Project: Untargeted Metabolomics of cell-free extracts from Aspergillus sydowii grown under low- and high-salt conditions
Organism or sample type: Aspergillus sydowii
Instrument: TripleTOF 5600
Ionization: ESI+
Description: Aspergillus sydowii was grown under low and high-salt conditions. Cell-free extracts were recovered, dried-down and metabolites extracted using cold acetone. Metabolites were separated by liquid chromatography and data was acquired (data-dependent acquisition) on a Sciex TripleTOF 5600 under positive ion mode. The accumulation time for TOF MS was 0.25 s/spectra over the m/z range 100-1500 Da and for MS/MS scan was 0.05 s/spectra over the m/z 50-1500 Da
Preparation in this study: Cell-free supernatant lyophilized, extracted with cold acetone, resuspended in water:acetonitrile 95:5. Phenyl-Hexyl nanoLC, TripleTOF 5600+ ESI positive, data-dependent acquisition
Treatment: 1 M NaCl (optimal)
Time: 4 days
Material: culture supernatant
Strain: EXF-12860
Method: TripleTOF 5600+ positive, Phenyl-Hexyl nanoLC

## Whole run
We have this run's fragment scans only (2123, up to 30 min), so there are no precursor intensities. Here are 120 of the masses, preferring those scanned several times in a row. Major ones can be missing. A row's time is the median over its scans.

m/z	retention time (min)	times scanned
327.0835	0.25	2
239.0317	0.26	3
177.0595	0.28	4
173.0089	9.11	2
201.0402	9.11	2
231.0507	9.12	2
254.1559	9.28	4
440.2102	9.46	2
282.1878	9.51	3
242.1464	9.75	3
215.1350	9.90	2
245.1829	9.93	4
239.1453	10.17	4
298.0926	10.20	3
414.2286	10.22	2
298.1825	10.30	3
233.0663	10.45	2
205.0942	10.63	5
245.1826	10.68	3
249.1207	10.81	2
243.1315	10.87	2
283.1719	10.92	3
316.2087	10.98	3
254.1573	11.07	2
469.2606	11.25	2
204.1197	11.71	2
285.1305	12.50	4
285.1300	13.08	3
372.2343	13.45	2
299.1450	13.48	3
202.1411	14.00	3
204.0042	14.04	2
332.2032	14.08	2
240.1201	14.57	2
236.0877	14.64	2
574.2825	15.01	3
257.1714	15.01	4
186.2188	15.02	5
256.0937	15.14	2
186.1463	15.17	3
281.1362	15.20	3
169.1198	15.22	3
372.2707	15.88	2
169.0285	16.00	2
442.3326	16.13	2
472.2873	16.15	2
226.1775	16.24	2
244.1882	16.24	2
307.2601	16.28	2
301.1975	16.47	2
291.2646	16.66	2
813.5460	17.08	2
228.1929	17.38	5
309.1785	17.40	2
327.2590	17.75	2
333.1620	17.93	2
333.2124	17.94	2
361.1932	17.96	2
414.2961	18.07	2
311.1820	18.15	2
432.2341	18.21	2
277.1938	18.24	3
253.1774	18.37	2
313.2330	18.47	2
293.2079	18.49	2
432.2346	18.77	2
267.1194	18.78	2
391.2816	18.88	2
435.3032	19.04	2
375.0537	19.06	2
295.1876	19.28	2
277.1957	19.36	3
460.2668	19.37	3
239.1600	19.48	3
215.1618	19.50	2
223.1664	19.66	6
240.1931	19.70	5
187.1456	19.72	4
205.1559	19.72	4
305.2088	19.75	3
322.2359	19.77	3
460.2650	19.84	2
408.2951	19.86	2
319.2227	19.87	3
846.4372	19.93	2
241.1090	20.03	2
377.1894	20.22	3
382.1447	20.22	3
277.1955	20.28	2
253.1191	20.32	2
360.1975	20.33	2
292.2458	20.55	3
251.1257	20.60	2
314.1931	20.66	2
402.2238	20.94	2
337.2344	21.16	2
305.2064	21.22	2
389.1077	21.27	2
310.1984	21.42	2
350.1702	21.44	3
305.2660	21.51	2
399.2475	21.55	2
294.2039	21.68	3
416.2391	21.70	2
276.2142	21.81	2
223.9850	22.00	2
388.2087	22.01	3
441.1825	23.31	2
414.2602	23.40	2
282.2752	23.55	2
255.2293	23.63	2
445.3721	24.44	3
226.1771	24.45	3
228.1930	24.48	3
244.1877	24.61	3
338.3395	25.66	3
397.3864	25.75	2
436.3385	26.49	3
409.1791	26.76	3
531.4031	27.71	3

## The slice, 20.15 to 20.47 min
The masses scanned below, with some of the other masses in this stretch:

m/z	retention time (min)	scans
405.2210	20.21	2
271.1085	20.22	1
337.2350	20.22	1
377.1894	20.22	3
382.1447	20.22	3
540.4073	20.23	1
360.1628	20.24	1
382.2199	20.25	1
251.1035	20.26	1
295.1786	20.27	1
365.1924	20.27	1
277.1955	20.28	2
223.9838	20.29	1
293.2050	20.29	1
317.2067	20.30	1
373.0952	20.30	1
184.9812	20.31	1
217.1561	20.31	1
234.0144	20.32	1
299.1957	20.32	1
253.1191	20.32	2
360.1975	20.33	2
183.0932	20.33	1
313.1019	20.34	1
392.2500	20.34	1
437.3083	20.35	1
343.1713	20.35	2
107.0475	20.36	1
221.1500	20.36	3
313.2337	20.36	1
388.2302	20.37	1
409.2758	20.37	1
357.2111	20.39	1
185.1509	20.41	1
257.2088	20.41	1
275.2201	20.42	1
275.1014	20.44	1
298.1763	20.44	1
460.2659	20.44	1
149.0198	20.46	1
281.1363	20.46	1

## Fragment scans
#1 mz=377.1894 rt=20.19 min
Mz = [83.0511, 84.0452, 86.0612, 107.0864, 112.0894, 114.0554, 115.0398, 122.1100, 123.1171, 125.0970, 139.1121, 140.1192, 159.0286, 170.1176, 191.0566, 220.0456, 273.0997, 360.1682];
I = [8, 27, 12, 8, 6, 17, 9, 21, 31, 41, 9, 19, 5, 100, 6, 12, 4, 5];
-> Small ions: 107.0864 C8H11+, 86.0612 C4H8NO+, 84.0452 C4H6NO+, 83.0511 C5H7O+. Possible markers: 84.0452 (glutamate or glutamine fragment).

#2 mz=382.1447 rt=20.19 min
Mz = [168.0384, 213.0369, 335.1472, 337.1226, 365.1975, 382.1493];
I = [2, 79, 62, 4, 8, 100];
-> Ion formula probably C16H25NNaO8+.
Annotated peaks:
382.1493: C16H25NNaO8+ (precursor)
337.1226: C15H22NaO7+ loss of CH3NO
213.0369: C7H10NaO6+

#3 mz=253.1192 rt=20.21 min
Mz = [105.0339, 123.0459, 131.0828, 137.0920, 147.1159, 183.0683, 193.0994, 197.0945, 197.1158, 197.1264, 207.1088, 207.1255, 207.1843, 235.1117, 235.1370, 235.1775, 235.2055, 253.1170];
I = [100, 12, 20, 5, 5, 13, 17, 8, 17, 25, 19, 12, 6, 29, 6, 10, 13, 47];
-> Ion formula probably C17H17O2+. This scan alone may not settle the call.
Annotated peaks:
235.1117: C17H15O+ loss of H2O
197.0945: C14H13O+ loss of C3H4O
193.0994: C15H13+ loss of C2H4O2
123.0459: C7H7O2+
105.0339: C7H5O+

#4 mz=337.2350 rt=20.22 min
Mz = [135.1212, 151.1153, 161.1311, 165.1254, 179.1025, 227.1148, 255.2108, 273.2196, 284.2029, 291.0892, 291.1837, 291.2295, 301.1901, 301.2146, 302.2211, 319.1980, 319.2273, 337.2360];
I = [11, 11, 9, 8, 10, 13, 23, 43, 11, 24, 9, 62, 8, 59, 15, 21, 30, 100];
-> Ion formula probably C20H33O4+.
Annotated peaks:
337.2360: C20H33O4+ (precursor)
319.2273: C20H31O3+ loss of H2O
301.2146: C20H29O2+ loss of 2 H2O
291.2295: C19H31O2+ loss of CH2O2
273.2196: C19H29O+ loss of CH2O2 + H2O
255.2108: C19H27+
161.1311: C12H17+

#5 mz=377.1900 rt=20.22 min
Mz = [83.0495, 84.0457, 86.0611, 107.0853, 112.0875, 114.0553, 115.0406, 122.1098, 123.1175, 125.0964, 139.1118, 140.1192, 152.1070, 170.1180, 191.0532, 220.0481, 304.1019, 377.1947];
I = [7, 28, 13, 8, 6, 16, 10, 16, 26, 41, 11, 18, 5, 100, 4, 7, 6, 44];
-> Small ions: 123.1175 C9H15+, 86.0611 C4H8NO+, 84.0457 C4H6NO+. Possible markers: 84.0457 (glutamate or glutamine fragment). Ranked ion formulas (unconfirmed): C20H29N2O3S+, score 0.10.

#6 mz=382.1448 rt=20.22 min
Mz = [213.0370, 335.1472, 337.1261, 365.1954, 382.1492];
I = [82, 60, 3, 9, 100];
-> Ion formula probably C16H25NNaO8+.
Annotated peaks:
382.1492: C16H25NNaO8+ (precursor)
337.1261: C15H22NaO7+ loss of CH3NO
213.0370: C7H10NaO6+

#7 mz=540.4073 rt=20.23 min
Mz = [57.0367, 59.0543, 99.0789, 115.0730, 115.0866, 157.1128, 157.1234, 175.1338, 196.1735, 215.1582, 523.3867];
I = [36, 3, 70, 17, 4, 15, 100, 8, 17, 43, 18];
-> Ion formula probably C27H58NO9+. This scan alone may not settle the call.
Annotated peaks:
523.3867: C27H55O9+ loss of NH3
175.1338: C9H19O3+
157.1234: C9H17O2+
99.0789: C6H11O+
Ranked candidates for C27H54O9 [M+NH4]+:
C=CCOCC(C)OCC(C)OCC(C)OCC(C)OCC(C)OCC(C)OCC(C)OCC(C)O (in silico) (0.06)
C=CCOC(C)COC(C)COC(C)COC(C)COC(C)COC(C)COC(C)COC(C)CO (in silico) (0.05)
none of these (0.89)

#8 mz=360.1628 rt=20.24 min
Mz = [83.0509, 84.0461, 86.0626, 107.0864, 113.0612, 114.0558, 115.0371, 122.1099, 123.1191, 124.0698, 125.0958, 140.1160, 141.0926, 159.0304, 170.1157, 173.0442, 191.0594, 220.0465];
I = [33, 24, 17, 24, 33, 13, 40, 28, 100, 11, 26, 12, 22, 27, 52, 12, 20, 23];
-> Small ions: 114.0558 C5H8NO2+, 107.0864 C8H11+, 84.0461 C4H6NO+, 83.0509 C5H7O+. Possible markers: 84.0461 (glutamate or glutamine fragment).

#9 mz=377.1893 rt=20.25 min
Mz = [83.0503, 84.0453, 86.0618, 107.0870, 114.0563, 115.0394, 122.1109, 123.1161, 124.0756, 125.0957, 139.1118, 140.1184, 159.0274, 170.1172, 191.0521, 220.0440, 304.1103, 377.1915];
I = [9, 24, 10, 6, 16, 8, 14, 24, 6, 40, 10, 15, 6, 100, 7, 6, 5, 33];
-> Small ions: 114.0563 C5H8NO2+, 107.0870 C8H11+, 86.0618 C4H8NO+, 84.0453 C4H6NO+. Possible markers: 84.0453 (glutamate or glutamine fragment). Ranked ion formulas (unconfirmed): C16H29N2O8+, score 0.50; C20H29N2O3S+, score 0.33.

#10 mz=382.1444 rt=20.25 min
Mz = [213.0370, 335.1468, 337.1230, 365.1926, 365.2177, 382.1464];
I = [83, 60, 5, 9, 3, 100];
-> Ion formula probably C16H25NNaO8+.
Annotated peaks:
382.1464: C16H25NNaO8+ (precursor)
337.1230: C15H22NaO7+ loss of CH3NO
213.0370: C7H10NaO6+

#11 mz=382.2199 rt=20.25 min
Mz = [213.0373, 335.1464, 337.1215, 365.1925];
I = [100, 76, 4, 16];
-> Mass differences fit NH3 to 365.1925. Ranked ion formulas (unconfirmed): C20H32NO6+, score 0.40.

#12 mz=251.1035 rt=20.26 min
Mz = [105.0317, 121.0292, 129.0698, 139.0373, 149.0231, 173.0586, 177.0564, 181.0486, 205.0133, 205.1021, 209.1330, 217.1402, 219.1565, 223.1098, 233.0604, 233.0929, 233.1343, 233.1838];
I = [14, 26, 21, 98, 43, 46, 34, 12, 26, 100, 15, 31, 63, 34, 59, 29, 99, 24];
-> Ion formula probably C17H15O2+.

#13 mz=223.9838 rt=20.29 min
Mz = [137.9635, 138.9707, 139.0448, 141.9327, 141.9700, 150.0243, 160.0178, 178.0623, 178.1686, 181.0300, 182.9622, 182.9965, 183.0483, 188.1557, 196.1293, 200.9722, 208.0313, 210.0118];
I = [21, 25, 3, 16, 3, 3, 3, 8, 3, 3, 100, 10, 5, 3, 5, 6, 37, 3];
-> Reads as inorganic or metal-containing ion.

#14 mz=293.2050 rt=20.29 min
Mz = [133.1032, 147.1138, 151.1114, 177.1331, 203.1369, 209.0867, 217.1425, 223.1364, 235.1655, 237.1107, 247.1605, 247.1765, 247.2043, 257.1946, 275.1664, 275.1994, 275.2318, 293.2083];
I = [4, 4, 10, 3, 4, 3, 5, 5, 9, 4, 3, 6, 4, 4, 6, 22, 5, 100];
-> Ranked ion formulas (unconfirmed): C13H29N2O5+, score 0.09.

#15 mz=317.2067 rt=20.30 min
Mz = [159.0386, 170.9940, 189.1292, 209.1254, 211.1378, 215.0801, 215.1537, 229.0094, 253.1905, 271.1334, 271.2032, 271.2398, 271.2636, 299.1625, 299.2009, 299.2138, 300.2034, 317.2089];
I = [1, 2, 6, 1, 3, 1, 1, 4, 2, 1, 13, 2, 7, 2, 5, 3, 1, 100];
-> Ion formula probably C20H29O3+. This scan alone may not settle the call.

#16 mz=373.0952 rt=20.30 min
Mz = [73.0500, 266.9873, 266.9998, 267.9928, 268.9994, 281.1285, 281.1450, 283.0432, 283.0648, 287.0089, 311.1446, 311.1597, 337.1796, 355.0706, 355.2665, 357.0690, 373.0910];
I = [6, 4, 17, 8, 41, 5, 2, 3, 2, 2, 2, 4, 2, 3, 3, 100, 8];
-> Ranked ion formulas (unconfirmed): C17H17N4O4S+, score 0.11.

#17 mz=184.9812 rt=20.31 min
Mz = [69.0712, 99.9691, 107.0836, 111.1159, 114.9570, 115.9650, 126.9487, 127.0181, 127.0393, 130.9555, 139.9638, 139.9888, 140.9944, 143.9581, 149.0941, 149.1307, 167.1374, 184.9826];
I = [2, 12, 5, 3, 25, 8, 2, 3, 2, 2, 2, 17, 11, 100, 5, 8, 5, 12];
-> Reads as inorganic or metal-containing ion.

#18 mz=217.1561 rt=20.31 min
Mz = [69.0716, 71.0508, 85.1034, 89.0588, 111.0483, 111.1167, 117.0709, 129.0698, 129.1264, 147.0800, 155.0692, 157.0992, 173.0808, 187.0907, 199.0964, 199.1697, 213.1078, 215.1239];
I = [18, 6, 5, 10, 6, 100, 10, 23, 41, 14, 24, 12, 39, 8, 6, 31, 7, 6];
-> Small ions: 111.1167 C8H15+, 89.0588 C4H9O2+, 71.0508 C4H7O+, 69.0716 C5H9+.

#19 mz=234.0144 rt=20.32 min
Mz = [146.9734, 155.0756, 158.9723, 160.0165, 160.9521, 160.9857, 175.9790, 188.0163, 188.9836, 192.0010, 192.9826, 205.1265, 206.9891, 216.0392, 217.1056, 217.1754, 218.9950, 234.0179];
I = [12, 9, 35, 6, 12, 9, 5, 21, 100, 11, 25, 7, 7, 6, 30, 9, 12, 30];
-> Reads as inorganic or metal-containing ion.

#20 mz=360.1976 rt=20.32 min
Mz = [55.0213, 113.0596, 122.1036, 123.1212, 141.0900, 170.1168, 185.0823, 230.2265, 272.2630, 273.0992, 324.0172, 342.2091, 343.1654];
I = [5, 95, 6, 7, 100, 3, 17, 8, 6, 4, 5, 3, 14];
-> Ion C17H30NO7+, likely [M+NH4]+ of C17H26O7; structure open.
Annotated peaks:
273.0992: C12H17O7+ loss of C5H13N
185.0823: C9H13O4+
141.0900: C8H13O2+
113.0596: C6H9O2+

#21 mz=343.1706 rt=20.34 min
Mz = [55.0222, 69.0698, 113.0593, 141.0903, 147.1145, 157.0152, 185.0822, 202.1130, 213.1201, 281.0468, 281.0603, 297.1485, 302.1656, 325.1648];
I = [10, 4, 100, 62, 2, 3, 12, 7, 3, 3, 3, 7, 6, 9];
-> Elutes with scan 20, and together they fit one molecule, C17H26O7, as [M+NH4]+ there and [M+H]+ here. That would make the ion C17H27O7+.
Annotated peaks:
325.1648: C17H25O6+ loss of H2O
185.0822: C9H13O4+
141.0903: C8H13O2+
113.0593: C6H9O2+
69.0698: C5H9+

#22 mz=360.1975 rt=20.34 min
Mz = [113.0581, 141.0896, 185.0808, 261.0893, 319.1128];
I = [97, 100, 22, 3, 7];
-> Ion C17H30NO7+, likely [M+NH4]+ of C17H26O7; structure open. This scan alone may not settle the call.
Annotated peaks:
185.0808: C9H13O4+
141.0896: C8H13O2+
113.0581: C6H9O2+

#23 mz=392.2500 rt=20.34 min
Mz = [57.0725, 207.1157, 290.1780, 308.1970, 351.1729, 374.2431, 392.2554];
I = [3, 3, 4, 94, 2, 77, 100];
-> Ion C21H34N3O4+, likely [M+H]+ of C21H33N3O4; structure open. This scan alone may not settle the call.
Annotated peaks:
392.2554: C21H34N3O4+ (precursor)
374.2431: C21H32N3O3+ loss of H2O
308.1970: C16H26N3O3+ loss of C5H8O
Ranked candidates for C21H33N3O4 [M+H]+:
CC(C)(C)C(=O)Nc1cc(NC(=O)C(C)(C)C)c(O)c(NC(=O)C(C)(C)C)c1 (in silico) (0.04)
CC(C)CC(=O)Nc1cc(NC(=O)CC(C)C)c(O)c(NC(=O)CC(C)C)c1 (in silico) (0.03)
CCCCC(=O)Nc1cc(NC(=O)CCCC)c(O)c(NC(=O)CCCC)c1 (in silico) (0.03)
none of these (0.90)

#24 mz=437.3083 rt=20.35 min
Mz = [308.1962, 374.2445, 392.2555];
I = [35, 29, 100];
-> Ion formula probably C23H41N4O4+.
Annotated peaks:
392.2555: C21H34N3O4+ loss of C2H7N
374.2445: C21H32N3O3+
308.1962: C16H26N3O3+

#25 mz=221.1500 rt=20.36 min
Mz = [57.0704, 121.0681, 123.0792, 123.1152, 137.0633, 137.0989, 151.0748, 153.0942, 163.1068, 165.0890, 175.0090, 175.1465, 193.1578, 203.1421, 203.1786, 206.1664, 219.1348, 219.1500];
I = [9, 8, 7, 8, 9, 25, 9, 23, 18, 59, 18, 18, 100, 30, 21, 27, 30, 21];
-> Mass differences fit CH2O2 to 175.1465, C4H8 to 165.0890. Small ions: 57.0704 C4H9+.

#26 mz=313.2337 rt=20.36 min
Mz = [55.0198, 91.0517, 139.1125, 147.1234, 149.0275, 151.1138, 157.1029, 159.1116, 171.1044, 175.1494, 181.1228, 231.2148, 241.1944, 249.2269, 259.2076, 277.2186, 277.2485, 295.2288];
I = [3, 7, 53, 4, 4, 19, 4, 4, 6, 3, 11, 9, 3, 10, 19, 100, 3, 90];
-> Ion formula probably C18H33O4+. This scan alone may not settle the call.
Annotated peaks:
295.2288: C18H31O3+ loss of H2O
277.2186: C18H29O2+ loss of 2 H2O
259.2076: C18H27O+ loss of 3 H2O
181.1228: C11H17O2+
151.1138: C10H15O+
139.1125: C9H15O+

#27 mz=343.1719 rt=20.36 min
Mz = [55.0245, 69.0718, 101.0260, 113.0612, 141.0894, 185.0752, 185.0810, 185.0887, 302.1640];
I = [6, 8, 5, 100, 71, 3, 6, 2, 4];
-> Appears at about the same time as scan 20, and the two masses fit one molecule, C17H26O7, as [M+NH4]+ there and [M+H]+ here. So this ion is probably C17H27O7+.
Annotated peaks:
185.0810: C9H13O4+
141.0894: C8H13O2+
113.0612: C6H9O2+
69.0718: C5H9+

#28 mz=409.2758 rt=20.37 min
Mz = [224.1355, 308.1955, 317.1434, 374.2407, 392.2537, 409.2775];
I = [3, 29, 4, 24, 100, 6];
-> Appears at about the same time as scan 23, and the two masses fit one molecule, C21H33N3O4, as [M+H]+ there and [M+NH4]+ here. That would make the ion C21H37N4O4+.
Annotated peaks:
409.2775: C21H37N4O4+ (precursor)
392.2537: C21H34N3O4+ loss of NH3
374.2407: C21H32N3O3+ loss of H2O + NH3
308.1955: C16H26N3O3+
Ranked candidates for C21H33N3O4 [M+NH4]+:
CC(C)(C)C(=O)Nc1cc(NC(=O)C(C)(C)C)c(O)c(NC(=O)C(C)(C)C)c1 (in silico) (0.17)
none of these (0.83)

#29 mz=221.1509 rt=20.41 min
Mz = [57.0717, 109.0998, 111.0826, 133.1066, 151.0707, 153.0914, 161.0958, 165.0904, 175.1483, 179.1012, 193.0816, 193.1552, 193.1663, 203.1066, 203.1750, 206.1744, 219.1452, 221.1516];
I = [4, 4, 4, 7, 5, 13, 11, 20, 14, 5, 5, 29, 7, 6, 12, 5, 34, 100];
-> Composition C14H21O2+; not identified further. This scan alone may not settle the call.

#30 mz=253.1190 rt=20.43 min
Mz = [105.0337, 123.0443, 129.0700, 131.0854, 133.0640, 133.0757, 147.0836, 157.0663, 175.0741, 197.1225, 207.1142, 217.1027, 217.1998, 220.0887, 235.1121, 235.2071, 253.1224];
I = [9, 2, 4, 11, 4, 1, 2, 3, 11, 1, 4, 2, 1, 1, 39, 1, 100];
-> Ion C17H17O2+, likely [M+H]+ of C17H16O2; structure open.
Annotated peaks:
253.1224: C17H17O2+ (precursor)
235.1121: C17H15O+ loss of H2O
217.1027: C17H13+ loss of 2 H2O
175.0741: C11H11O2+ loss of C6H6
157.0663: C11H9O+ loss of C6H8O
133.0640: C9H9O+
131.0854: C10H11+
129.0700: C10H9+
123.0443: C7H7O2+
105.0337: C7H5O+
Ranked candidates for C17H16O2 [M+H]+:
2-methyl-1,4-diphenylbutane-1,4-dione, CC(CC(=O)c1ccccc1)C(=O)c1ccccc1 (0.07)
1,5-diphenylpentane-1,5-dione, O=C(CCCC(=O)c1ccccc1)c1ccccc1 (0.04)
none of these (0.89)

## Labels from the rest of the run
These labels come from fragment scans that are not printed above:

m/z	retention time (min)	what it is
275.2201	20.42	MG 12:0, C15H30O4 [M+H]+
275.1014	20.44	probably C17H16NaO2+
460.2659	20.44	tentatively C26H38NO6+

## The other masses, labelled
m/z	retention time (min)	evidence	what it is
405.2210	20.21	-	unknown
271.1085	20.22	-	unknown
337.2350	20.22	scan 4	tentatively C20H33O4+
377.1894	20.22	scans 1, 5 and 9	unknown
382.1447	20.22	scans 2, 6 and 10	tentatively C16H25NNaO8+
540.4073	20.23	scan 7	tentatively C27H58NO9+
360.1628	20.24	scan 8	unknown
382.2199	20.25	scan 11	unknown
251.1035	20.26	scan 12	tentatively C17H15O2+
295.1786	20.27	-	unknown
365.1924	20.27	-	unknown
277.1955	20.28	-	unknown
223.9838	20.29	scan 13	probably an inorganic or metal-containing ion
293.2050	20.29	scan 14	unknown
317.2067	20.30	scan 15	tentatively C20H29O3+
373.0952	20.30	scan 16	unknown
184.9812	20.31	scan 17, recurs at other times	probably an inorganic or metal-containing ion (perhaps background, or a peak's tail)
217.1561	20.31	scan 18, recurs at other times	unknown (perhaps background, or a peak's tail)
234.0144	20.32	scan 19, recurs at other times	probably an inorganic or metal-containing ion (perhaps background, or a peak's tail)
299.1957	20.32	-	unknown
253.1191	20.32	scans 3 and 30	probably C17H16O2 [M+H]+
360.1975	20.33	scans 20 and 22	probably C17H26O7 [M+NH4]+
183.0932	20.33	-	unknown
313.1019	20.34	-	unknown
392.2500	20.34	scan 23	probably C21H33N3O4 [M+H]+
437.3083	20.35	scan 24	tentatively C23H41N4O4+
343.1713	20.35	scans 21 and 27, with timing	probably [M+H]+ of the molecule that gives 360.1975 (C17H26O7)
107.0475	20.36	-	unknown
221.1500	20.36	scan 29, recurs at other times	probably C14H21O2+ (perhaps background, or a peak's tail)
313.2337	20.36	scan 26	tentatively C18H33O4+
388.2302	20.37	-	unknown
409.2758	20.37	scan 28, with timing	probably [M+NH4]+ of the molecule that gives 392.2500 (C21H33N3O4)
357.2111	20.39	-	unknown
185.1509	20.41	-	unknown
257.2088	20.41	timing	probably [M+H-H2O]+ of the molecule that gives 275.2201 (MG 12:0)
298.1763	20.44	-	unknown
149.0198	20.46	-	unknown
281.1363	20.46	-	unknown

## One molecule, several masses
- At 20.33 min, 2 masses probably come from one molecule, C17H26O7: 360.1975 [M+NH4]+ and 343.1713 [M+H]+.
- At 20.34 min, 2 masses probably come from one molecule, C21H33N3O4: 392.2500 [M+H]+ and 409.2758 [M+NH4]+.
- At 20.42 min, 2 masses probably come from one molecule, MG 12:0 (C15H30O4): 275.2201 [M+H]+ and 257.2088 [M+H-H2O]+.